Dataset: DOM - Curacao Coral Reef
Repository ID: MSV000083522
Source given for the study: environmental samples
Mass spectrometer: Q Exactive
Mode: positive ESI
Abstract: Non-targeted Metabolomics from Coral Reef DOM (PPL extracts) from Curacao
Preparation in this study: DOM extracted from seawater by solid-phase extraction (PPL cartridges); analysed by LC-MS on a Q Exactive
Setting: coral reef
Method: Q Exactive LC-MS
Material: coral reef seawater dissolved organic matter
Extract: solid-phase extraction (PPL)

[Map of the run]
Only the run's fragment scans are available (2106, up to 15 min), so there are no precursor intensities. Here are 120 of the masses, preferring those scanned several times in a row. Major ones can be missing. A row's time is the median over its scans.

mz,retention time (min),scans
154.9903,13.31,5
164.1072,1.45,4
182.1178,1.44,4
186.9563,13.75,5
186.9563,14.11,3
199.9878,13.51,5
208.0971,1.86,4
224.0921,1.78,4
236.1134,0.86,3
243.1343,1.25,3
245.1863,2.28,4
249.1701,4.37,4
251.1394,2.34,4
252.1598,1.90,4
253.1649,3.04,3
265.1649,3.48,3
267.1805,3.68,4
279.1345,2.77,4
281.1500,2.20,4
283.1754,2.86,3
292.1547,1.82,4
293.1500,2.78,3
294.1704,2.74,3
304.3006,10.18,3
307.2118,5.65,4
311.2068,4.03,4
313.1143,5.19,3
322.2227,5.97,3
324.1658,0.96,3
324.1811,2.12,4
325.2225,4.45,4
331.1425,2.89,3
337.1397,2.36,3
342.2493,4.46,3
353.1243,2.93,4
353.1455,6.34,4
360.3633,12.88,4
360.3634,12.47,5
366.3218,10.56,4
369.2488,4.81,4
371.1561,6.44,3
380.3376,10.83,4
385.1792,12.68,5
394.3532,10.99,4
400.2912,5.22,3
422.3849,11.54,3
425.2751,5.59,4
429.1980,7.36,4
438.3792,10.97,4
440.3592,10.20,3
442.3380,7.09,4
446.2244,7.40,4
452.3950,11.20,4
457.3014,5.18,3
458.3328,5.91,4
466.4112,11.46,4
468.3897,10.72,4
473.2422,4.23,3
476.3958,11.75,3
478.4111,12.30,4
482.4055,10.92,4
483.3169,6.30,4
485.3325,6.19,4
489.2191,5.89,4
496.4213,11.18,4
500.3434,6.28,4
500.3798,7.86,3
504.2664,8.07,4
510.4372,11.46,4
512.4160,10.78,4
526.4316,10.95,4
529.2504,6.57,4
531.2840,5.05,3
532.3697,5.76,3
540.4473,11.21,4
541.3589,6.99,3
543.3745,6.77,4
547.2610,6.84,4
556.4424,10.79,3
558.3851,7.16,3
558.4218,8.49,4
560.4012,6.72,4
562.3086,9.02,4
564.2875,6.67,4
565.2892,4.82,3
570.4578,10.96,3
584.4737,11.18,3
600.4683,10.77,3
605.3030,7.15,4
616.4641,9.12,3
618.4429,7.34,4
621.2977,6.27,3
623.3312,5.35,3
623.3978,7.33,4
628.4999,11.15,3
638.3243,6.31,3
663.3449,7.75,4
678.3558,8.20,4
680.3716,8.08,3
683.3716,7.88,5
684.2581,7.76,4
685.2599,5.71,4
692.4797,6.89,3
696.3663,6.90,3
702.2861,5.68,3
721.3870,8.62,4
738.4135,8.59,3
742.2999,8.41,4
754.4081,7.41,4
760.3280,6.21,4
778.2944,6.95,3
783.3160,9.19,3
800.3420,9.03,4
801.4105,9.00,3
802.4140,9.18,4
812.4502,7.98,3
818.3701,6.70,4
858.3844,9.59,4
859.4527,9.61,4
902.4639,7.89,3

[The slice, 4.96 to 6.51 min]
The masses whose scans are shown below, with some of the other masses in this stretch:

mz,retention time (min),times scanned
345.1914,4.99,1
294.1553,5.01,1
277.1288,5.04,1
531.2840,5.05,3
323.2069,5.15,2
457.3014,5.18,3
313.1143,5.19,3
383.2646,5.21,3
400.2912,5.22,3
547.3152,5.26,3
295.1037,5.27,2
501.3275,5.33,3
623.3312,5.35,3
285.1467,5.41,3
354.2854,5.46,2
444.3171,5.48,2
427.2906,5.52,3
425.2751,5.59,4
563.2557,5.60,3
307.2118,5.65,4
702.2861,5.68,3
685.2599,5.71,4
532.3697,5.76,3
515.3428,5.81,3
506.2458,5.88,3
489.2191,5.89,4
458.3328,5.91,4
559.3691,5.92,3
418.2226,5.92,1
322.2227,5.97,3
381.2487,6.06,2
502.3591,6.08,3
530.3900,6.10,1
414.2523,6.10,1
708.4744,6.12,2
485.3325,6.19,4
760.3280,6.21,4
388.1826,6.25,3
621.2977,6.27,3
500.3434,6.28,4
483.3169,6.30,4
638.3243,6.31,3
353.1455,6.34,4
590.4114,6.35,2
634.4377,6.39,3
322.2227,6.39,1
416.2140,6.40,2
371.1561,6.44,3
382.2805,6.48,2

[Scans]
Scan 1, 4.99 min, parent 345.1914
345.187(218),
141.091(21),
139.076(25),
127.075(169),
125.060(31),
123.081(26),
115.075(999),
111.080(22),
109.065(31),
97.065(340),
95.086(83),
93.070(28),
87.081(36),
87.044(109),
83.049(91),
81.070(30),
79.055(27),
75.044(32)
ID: The ion is C17H29O7+. Confidence 0.99.
Peak formulas, by exact mass:
345.187 C17H29O7+ (precursor)
127.075 C7H11O2+
115.075 C6H11O2+
97.065 C6H9O+
95.086 C7H11+
87.044 C4H7O2+
83.049 C5H7O+

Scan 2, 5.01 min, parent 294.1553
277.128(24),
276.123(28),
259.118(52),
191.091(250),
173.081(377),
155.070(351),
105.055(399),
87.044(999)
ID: [M+NH4]+ of C12H20O7; best candidate, uncertain: 3R-[3R-(3R-Hydroxybutyryloxy)-butyryloxy)buteric acid, CC(O)CC(=O)OC(C)CC(=O)OC(C)CC(=O)O. Confidence 0.70.
Ranked candidates for C12H20O7 [M+NH4]+:
3R-[3R-(3R-Hydroxybutyryloxy)-butyryloxy)buteric acid, CC(O)CC(=O)OC(C)CC(=O)OC(C)CC(=O)O 0.70
other 0.30
Peak formulas, by exact mass:
259.118 C12H19O6+ loss of H2O + NH3
191.091 C8H15O5+ loss of C4H9NO2
173.081 C8H13O4+ loss of C4H11NO3
155.070 C8H11O3+
105.055 C4H9O3+ loss of C8H15NO4
87.044 C4H7O2+

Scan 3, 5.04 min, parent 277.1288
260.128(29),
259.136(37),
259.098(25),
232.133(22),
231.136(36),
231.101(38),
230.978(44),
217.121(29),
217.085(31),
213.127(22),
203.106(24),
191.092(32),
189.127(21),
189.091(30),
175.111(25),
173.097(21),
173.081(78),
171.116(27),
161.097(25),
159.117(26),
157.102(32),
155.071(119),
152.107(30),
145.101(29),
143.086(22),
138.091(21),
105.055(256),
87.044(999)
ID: Appears at about the same time as scan 2, and together they fit one molecule, C12H20O7, as [M+NH4]+ there and [M+H]+ here. So this ion is probably C12H21O7+.
Ranked candidates:
3R-[3R-(3R-Hydroxybutyryloxy)-butyryloxy)buteric acid, CC(O)CC(=O)OC(C)CC(=O)OC(C)CC(=O)O as [M+H]+ 0.43
CC(O)CC(=O)OCC(O)C(O)COC(=O)CC(C)O as [M+H-H2O]+ 0.04
other 0.53
Peak formulas, by exact mass:
173.081 C8H13O4+ loss of C4H8O3
155.071 C8H11O3+ loss of C4H10O4
105.055 C4H9O3+ loss of C8H12O4
87.044 C4H7O2+ loss of C8H14O5

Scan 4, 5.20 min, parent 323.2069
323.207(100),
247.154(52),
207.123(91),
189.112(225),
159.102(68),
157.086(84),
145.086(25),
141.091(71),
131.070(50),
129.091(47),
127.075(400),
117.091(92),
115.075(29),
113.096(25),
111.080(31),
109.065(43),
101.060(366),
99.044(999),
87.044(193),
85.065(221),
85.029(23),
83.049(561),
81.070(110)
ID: The ion is C15H31O7+. Confidence 0.93.
Peak formulas, by exact mass:
323.207 C15H31O7+ (precursor)
247.154 C12H23O5+ loss of C3H8O2
207.123 C9H19O5+ loss of C6H12O2
189.112 C9H17O4+ loss of C6H14O3
159.102 C8H15O3+ loss of C7H16O4
157.086 C8H13O3+
141.091 C8H13O2+
131.070 C6H11O3+ loss of C9H20O4
129.091 C7H13O2+ loss of C8H18O5
127.075 C7H11O2+
117.091 C6H13O2+
109.065 C7H9O+
101.060 C5H9O2+
99.044 C5H7O2+
87.044 C4H7O2+
85.065 C5H9O+
83.049 C5H7O+
81.070 C6H9+

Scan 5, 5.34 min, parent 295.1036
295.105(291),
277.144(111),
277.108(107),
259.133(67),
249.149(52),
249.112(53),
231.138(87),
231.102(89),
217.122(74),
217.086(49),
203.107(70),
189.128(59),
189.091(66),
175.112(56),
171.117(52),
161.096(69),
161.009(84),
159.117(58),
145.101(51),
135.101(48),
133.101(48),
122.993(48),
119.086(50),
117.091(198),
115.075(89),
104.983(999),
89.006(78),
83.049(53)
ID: The ion is C12H23O4S2+. This ion alone may not settle the call. Confidence 0.90.
Peak formulas, by exact mass:
295.105 C12H23O4S2+ (precursor)
175.112 C12H15O+
161.096 C11H13O+
161.009 C6H9OS2+ loss of C6H14O3
159.117 C12H15+
145.101 C11H13+
135.101 C6H15O3+ loss of C6H8OS2
133.101 C10H13+
122.993 C3H7OS2+ loss of C9H16O3
119.086 C9H11+
117.091 C6H13O2+ loss of C6H10O2S2
115.075 C6H11O2+ loss of C6H12O2S2
104.983 C3H5S2+ loss of C9H18O4
89.006 C3H5OS+
83.049 C5H7O+

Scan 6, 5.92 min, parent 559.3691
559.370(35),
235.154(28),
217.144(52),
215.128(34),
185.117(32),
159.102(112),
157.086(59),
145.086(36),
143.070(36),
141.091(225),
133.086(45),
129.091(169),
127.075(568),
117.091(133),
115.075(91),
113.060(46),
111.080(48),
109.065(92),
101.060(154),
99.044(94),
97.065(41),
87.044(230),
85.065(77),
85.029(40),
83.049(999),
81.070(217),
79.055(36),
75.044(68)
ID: The ion is C26H55O12+. This ion alone may not settle the call. Confidence 0.91.
Peak formulas, by exact mass:
559.370 C26H55O12+ (precursor)
217.144 C11H21O4+
159.102 C8H15O3+
157.086 C8H13O3+
141.091 C8H13O2+
133.086 C6H13O3+
129.091 C7H13O2+
127.075 C7H11O2+
117.091 C6H13O2+
115.075 C6H11O2+
113.060 C6H9O2+
111.080 C7H11O+
109.065 C7H9O+
101.060 C5H9O2+
99.044 C5H7O2+
97.065 C6H9O+
87.044 C4H7O2+
85.065 C5H9O+
83.049 C5H7O+
81.070 C6H9+
75.044 C3H7O2+

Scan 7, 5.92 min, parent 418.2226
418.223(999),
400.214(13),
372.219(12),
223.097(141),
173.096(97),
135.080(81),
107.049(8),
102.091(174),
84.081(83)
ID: The ion is C23H32NO6+. Confidence 0.99. Class: Benzene and substituted derivatives.
Peak formulas, by exact mass:
418.223 C23H32NO6+ (precursor)
400.214 C23H30NO5+ loss of H2O
372.219 C22H30NO4+ loss of CH2O2
223.097 C12H15O4+ loss of C11H17NO2
173.096 C12H13O+
135.080 C9H11O+
107.049 C7H7O+
102.091 C5H12NO+
84.081 C5H10N+

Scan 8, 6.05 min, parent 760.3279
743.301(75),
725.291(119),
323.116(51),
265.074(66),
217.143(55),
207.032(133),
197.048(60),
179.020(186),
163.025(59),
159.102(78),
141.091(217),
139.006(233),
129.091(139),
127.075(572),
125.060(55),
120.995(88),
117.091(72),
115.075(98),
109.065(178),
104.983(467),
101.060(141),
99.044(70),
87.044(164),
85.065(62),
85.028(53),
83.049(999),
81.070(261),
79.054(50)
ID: Precursor loses H2O + NH3 to 725.291. Fragments with one fitting formula: 159.102 C8H15O3+, 141.091 C8H13O2+, 129.091 C7H13O2+, 127.075 C7H11O2+, 125.060 C7H9O2+, 117.091 C6H13O2+, 115.075 C6H11O2+, 109.065 C7H9O+, 101.060 C5H9O2+, 99.044 C5H7O2+, 87.044 C4H7O2+, 85.065 C5H9O+, 85.028 C4H5O2+, 83.049 C5H7O+, 81.070 C6H9+, 79.054 C6H7+. Formula: undetermined. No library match.

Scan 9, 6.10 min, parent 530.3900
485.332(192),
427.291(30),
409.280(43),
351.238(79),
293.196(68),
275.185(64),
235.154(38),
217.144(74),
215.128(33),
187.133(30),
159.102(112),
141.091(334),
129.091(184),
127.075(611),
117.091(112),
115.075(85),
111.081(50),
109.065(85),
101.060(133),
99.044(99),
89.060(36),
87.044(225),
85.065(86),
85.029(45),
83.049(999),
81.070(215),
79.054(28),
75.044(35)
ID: C25H56NO10+; most likely C25H52O10 as [M+NH4]+. No structure assigned. Confidence 0.79.
Peak formulas, by exact mass:
485.332 C23H49O10+ loss of C2H7N
275.185 C14H27O5+
217.144 C11H21O4+
159.102 C8H15O3+
141.091 C8H13O2+
129.091 C7H13O2+
127.075 C7H11O2+
117.091 C6H13O2+
115.075 C6H11O2+
111.081 C7H11O+
109.065 C7H9O+
101.060 C5H9O2+
99.044 C5H7O2+
87.044 C4H7O2+
85.065 C5H9O+
85.029 C4H5O2+
83.049 C5H7O+
81.070 C6H9+

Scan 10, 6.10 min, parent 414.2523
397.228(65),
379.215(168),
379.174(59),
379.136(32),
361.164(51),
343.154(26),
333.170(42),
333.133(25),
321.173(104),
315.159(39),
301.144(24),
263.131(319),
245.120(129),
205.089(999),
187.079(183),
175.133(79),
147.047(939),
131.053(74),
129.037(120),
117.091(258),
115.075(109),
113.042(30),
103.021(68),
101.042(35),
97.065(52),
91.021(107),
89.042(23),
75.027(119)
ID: Best ion formula, uncertain: C18H40NO7S+. Confidence 0.79.
Peak formulas, by exact mass:
379.215 C18H35O6S+ loss of H2O + NH3
321.173 C15H29O5S+
205.089 C9H17O3S+
187.079 C9H15O2S+
175.133 C9H19O3+
147.047 C6H11O2S+
131.053 C6H11OS+
129.037 C6H9OS+
117.091 C6H13O2+
115.075 C6H11O2+
103.021 C4H7OS+
97.065 C6H9O+
91.021 C3H7OS+
75.027 C3H7S+

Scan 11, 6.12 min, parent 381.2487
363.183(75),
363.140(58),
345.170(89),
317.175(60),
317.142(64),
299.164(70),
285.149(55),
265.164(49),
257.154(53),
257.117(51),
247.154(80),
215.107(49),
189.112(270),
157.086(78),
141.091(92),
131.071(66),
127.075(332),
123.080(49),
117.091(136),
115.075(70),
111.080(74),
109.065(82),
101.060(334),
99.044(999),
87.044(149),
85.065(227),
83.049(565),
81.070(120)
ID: C18H37O8+; most likely C18H36O8 as [M+H]+. No structure assigned. Confidence 0.96.
Peak formulas, by exact mass:
265.164 C12H25O6+ loss of C6H12O2
247.154 C12H23O5+ loss of C6H14O3
189.112 C9H17O4+ loss of C9H20O4
157.086 C8H13O3+
141.091 C8H13O2+
131.071 C6H11O3+
127.075 C7H11O2+
123.080 C8H11O+
117.091 C6H13O2+
115.075 C6H11O2+
111.080 C7H11O+
109.065 C7H9O+
101.060 C5H9O2+
99.044 C5H7O2+
87.044 C4H7O2+
85.065 C5H9O+
83.049 C5H7O+
81.070 C6H9+

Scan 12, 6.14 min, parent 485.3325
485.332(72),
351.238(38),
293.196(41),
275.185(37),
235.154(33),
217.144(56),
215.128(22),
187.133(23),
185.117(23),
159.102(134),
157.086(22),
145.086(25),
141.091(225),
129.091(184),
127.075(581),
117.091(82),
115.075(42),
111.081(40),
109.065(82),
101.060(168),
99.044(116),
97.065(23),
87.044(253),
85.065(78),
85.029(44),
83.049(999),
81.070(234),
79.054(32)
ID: C23H49O10+; most likely C23H48O10 as [M+H]+. No structure assigned. Confidence 0.93.
Peak formulas, by exact mass:
485.332 C23H49O10+ (precursor)
293.196 C14H29O6+ loss of C9H20O4
217.144 C11H21O4+
159.102 C8H15O3+
141.091 C8H13O2+
129.091 C7H13O2+
127.075 C7H11O2+
117.091 C6H13O2+
115.075 C6H11O2+
111.081 C7H11O+
109.065 C7H9O+
101.060 C5H9O2+
99.044 C5H7O2+
87.044 C4H7O2+
85.065 C5H9O+
85.029 C4H5O2+
83.049 C5H7O+
81.070 C6H9+

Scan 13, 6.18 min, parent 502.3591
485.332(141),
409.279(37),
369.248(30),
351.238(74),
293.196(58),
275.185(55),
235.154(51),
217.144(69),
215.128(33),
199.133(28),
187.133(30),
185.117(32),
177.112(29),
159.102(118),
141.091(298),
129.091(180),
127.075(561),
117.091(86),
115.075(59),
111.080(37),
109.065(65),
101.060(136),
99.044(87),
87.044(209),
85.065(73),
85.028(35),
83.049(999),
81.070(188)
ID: C23H52NO10+; most likely C23H48O10 as [M+NH4]+. No structure assigned. Confidence 0.99.
Peak formulas, by exact mass:
485.332 C23H49O10+ loss of NH3
275.185 C14H27O5+
235.154 C11H23O5+
217.144 C11H21O4+
159.102 C8H15O3+
141.091 C8H13O2+
129.091 C7H13O2+
127.075 C7H11O2+
117.091 C6H13O2+
115.075 C6H11O2+
109.065 C7H9O+
101.060 C5H9O2+
99.044 C5H7O2+
87.044 C4H7O2+
85.065 C5H9O+
83.049 C5H7O+
81.070 C6H9+

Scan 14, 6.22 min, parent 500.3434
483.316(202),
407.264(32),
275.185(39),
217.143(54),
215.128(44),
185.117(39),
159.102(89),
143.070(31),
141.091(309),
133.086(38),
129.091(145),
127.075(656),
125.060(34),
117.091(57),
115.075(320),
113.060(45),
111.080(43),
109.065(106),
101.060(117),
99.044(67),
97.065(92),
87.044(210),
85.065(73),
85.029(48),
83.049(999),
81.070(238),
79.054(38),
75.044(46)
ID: C23H50NO10+; most likely C23H46O10 as [M+NH4]+. No structure assigned. Confidence 0.92.
Peak formulas, by exact mass:
483.316 C23H47O10+ loss of NH3
217.143 C11H21O4+
215.128 C11H19O4+
159.102 C8H15O3+
141.091 C8H13O2+
129.091 C7H13O2+
127.075 C7H11O2+
117.091 C6H13O2+
115.075 C6H11O2+
113.060 C6H9O2+
111.080 C7H11O+
109.065 C7H9O+
101.060 C5H9O2+
99.044 C5H7O2+
97.065 C6H9O+
87.044 C4H7O2+
85.065 C5H9O+
85.029 C4H5O2+
83.049 C5H7O+
81.070 C6H9+
75.044 C3H7O2+

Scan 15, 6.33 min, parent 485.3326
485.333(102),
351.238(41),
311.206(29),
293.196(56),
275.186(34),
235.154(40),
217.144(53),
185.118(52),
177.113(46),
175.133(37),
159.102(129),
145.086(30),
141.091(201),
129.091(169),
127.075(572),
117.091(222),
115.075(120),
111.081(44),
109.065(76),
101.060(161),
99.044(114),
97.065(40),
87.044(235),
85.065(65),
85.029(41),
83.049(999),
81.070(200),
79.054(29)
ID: C23H49O10+; most likely C23H48O10 as [M+H]+. No structure assigned. Confidence 0.93. Class: Organooxygen compounds.
Peak formulas, by exact mass:
485.333 C23H49O10+ (precursor)
351.238 C17H35O7+ loss of C6H14O3
293.196 C14H29O6+ loss of C9H20O4
217.144 C11H21O4+
185.118 C10H17O3+
177.113 C8H17O4+
159.102 C8H15O3+
141.091 C8H13O2+
129.091 C7H13O2+
127.075 C7H11O2+
117.091 C6H13O2+
115.075 C6H11O2+
111.081 C7H11O+
109.065 C7H9O+
101.060 C5H9O2+
99.044 C5H7O2+
97.065 C6H9O+
87.044 C4H7O2+
85.065 C5H9O+
85.029 C4H5O2+
83.049 C5H7O+
81.070 C6H9+

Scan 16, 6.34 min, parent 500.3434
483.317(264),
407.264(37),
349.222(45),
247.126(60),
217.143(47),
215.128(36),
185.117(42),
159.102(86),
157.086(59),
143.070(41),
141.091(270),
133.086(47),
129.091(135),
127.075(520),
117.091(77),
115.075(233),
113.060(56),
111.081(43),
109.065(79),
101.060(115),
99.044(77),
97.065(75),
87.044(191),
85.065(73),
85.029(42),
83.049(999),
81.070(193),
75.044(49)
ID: C23H50NO10+; most likely C23H46O10 as [M+NH4]+. No structure assigned. Confidence 0.92.
Peak formulas, by exact mass:
483.317 C23H47O10+ loss of NH3
217.143 C11H21O4+
185.117 C10H17O3+
159.102 C8H15O3+
157.086 C8H13O3+
143.070 C7H11O3+
141.091 C8H13O2+
133.086 C6H13O3+
129.091 C7H13O2+
127.075 C7H11O2+
117.091 C6H13O2+
115.075 C6H11O2+
113.060 C6H9O2+
111.081 C7H11O+
109.065 C7H9O+
101.060 C5H9O2+
99.044 C5H7O2+
97.065 C6H9O+
87.044 C4H7O2+
85.065 C5H9O+
85.029 C4H5O2+
83.049 C5H7O+
81.070 C6H9+
75.044 C3H7O2+

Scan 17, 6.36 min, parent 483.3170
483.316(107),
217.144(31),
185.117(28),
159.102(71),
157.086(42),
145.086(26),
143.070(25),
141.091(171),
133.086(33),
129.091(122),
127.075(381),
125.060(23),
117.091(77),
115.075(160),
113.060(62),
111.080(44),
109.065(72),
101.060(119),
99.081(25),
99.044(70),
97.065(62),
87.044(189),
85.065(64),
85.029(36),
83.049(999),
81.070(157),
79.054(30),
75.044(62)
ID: Comes out with scan 14, and together they fit one molecule, C23H46O10, as [M+NH4]+ there and [M+H]+ here. So this ion is probably C23H47O10+.
Peak formulas, by exact mass:
483.316 C23H47O10+ (precursor)
159.102 C8H15O3+
157.086 C8H13O3+
141.091 C8H13O2+
129.091 C7H13O2+
127.075 C7H11O2+
117.091 C6H13O2+
115.075 C6H11O2+
113.060 C6H9O2+
111.080 C7H11O+
109.065 C7H9O+
101.060 C5H9O2+
99.044 C5H7O2+
97.065 C6H9O+
87.044 C4H7O2+
85.065 C5H9O+
83.049 C5H7O+
81.070 C6H9+
75.044 C3H7O2+

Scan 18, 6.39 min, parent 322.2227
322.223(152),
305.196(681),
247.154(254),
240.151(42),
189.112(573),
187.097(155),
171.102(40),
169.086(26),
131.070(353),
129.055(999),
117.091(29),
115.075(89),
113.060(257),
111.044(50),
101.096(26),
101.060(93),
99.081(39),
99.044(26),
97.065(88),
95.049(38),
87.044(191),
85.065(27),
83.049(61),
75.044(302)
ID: C15H32NO6+; most likely C15H28O6 as [M+NH4]+. No structure assigned. Confidence 0.97.
Peak formulas, by exact mass:
322.223 C15H32NO6+ (precursor)
305.196 C15H29O6+ loss of NH3
247.154 C12H23O5+ loss of C3H9NO
189.112 C9H17O4+ loss of C6H15NO2
171.102 C9H15O3+
131.070 C6H11O3+ loss of C9H21NO3
129.055 C6H9O3+
115.075 C6H11O2+
113.060 C6H9O2+
111.044 C6H7O2+
101.060 C5H9O2+
97.065 C6H9O+
87.044 C4H7O2+
83.049 C5H7O+
75.044 C3H7O2+

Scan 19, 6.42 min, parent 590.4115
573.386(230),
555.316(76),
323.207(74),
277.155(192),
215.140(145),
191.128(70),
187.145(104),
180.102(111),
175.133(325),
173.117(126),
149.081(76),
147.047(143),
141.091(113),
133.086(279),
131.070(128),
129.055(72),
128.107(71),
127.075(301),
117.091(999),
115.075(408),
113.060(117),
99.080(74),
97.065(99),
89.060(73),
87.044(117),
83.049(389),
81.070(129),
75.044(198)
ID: C27H60NO12+; most likely C27H56O12 as [M+NH4]+. No structure assigned. Confidence 0.97.
Peak formulas, by exact mass:
573.386 C27H57O12+ loss of NH3
323.207 C15H31O7+
191.128 C9H19O4+
180.102 C10H14NO2+
175.133 C9H19O3+
173.117 C9H17O3+
149.081 C6H13O4+
141.091 C8H13O2+
133.086 C6H13O3+
131.070 C6H11O3+
129.055 C6H9O3+
127.075 C7H11O2+
117.091 C6H13O2+
115.075 C6H11O2+
113.060 C6H9O2+
99.080 C6H11O+
97.065 C6H9O+
89.060 C4H9O2+
87.044 C4H7O2+
83.049 C5H7O+
81.070 C6H9+
75.044 C3H7O2+

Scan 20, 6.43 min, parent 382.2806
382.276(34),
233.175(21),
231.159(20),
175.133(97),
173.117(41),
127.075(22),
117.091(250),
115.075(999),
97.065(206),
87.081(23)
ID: C18H40NO7+; most likely C18H36O7 as [M+NH4]+. No structure assigned. Confidence 0.99.
Ranked candidates for C18H36O7 [M+NH4]+:
CC(O)COC(C)COC(C)COC(C)COC(C)COCC1CO1 (in silico) 0.07
CC(O)COC(C)COCC(C)OCC(C)OCC1COC(C)(C)O1 0.04
CC(=O)COCC(C)OCC(C)OCC(C)OCC(C)OCC(C)O (in silico) 0.03
other 0.86
Peak formulas, by exact mass:
382.276 C18H40NO7+ (precursor)
175.133 C9H19O3+
173.117 C9H17O3+
117.091 C6H13O2+
115.075 C6H11O2+
97.065 C6H9O+

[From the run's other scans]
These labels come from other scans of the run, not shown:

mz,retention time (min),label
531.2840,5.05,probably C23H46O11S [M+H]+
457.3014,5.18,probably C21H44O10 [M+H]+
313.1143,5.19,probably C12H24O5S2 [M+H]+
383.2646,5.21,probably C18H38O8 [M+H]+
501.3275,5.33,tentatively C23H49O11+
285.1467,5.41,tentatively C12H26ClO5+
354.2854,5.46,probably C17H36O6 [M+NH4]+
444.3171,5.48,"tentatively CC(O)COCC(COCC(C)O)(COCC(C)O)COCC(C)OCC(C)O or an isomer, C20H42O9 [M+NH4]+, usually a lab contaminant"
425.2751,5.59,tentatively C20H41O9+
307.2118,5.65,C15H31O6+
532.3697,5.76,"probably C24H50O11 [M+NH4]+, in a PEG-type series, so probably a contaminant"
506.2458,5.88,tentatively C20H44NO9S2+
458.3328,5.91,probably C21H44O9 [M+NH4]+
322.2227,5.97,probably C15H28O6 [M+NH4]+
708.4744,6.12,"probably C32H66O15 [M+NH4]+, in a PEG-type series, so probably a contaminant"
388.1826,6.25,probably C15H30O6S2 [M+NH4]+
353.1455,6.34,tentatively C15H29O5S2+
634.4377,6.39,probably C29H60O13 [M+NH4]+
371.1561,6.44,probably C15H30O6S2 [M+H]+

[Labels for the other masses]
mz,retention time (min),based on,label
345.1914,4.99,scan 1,C17H29O7+
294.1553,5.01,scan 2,"tentatively 3R-[3R-(3R-Hydroxybutyryloxy)-butyryloxy)buteric acid, C12H20O7 [M+NH4]+"
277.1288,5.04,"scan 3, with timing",probably [M+H]+ of the molecule that gives 294.1553 (C12H20O7)
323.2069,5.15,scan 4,C15H31O7+
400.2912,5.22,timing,probably [M+NH4]+ of the molecule that gives 383.2646 (C18H38O8)
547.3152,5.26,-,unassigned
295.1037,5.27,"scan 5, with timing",probably [M+H-H2O]+ of the molecule that gives 313.1143 (C12H24O5S2)
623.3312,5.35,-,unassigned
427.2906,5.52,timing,"probably [M+H]+ of the molecule that gives 444.3171 (tentatively CC(O)COCC(COCC(C)O)(COCC(C)O)COCC(C)OCC(C)O or an isomer), usually a lab contaminant"
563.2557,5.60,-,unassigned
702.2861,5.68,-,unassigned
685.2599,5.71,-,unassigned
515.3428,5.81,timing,"probably [M+H]+ of the molecule that gives 532.3697 (C24H50O11), in a PEG-type series, so probably a contaminant"
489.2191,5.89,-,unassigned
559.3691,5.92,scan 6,probably C26H55O12+
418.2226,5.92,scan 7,C23H32NO6+
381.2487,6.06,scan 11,probably C18H36O8 [M+H]+
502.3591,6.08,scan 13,probably C23H48O10 [M+NH4]+
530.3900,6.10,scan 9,probably C25H52O10 [M+NH4]+
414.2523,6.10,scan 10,tentatively C18H40NO7S+
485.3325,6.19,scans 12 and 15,probably C23H48O10 [M+H]+
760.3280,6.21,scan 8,unassigned
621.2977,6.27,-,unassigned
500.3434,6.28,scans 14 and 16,probably C23H46O10 [M+NH4]+
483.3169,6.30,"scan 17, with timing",probably [M+H]+ of the molecule that gives 500.3434 (C23H46O10)
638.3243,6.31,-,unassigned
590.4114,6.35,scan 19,probably C27H56O12 [M+NH4]+
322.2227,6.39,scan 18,probably C15H28O6 [M+NH4]+
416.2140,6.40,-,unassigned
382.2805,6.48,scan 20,probably C18H36O7 [M+NH4]+

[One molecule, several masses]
- At 5.01 min, 2 masses probably come from one molecule, tentatively 3R-[3R-(3R-Hydroxybutyryloxy)-butyryloxy)buteric acid (C12H20O7): 294.1553 [M+NH4]+ and 277.1288 [M+H]+.
- At 5.19 min, 2 masses probably come from one molecule, C12H24O5S2: 313.1143 [M+H]+ and 295.1037 [M+H-H2O]+.
- At 5.21 min, 2 masses probably come from one molecule, C18H38O8: 383.2646 [M+H]+ and 400.2912 [M+NH4]+.
- At 5.48 min, 2 masses probably come from one molecule, tentatively CC(O)COCC(COCC(C)O)(COCC(C)O)COCC(C)OCC(C)O or an isomer (C20H42O9), usually a lab contaminant: 444.3171 [M+NH4]+ and 427.2906 [M+H]+.
- At 5.76 min, 2 masses probably come from one molecule, C24H50O11, in a PEG-type series, so probably a contaminant: 532.3697 [M+NH4]+ and 515.3428 [M+H]+.
- At 6.28 min, 2 masses probably come from one molecule, C23H46O10: 500.3434 [M+NH4]+ and 483.3169 [M+H]+.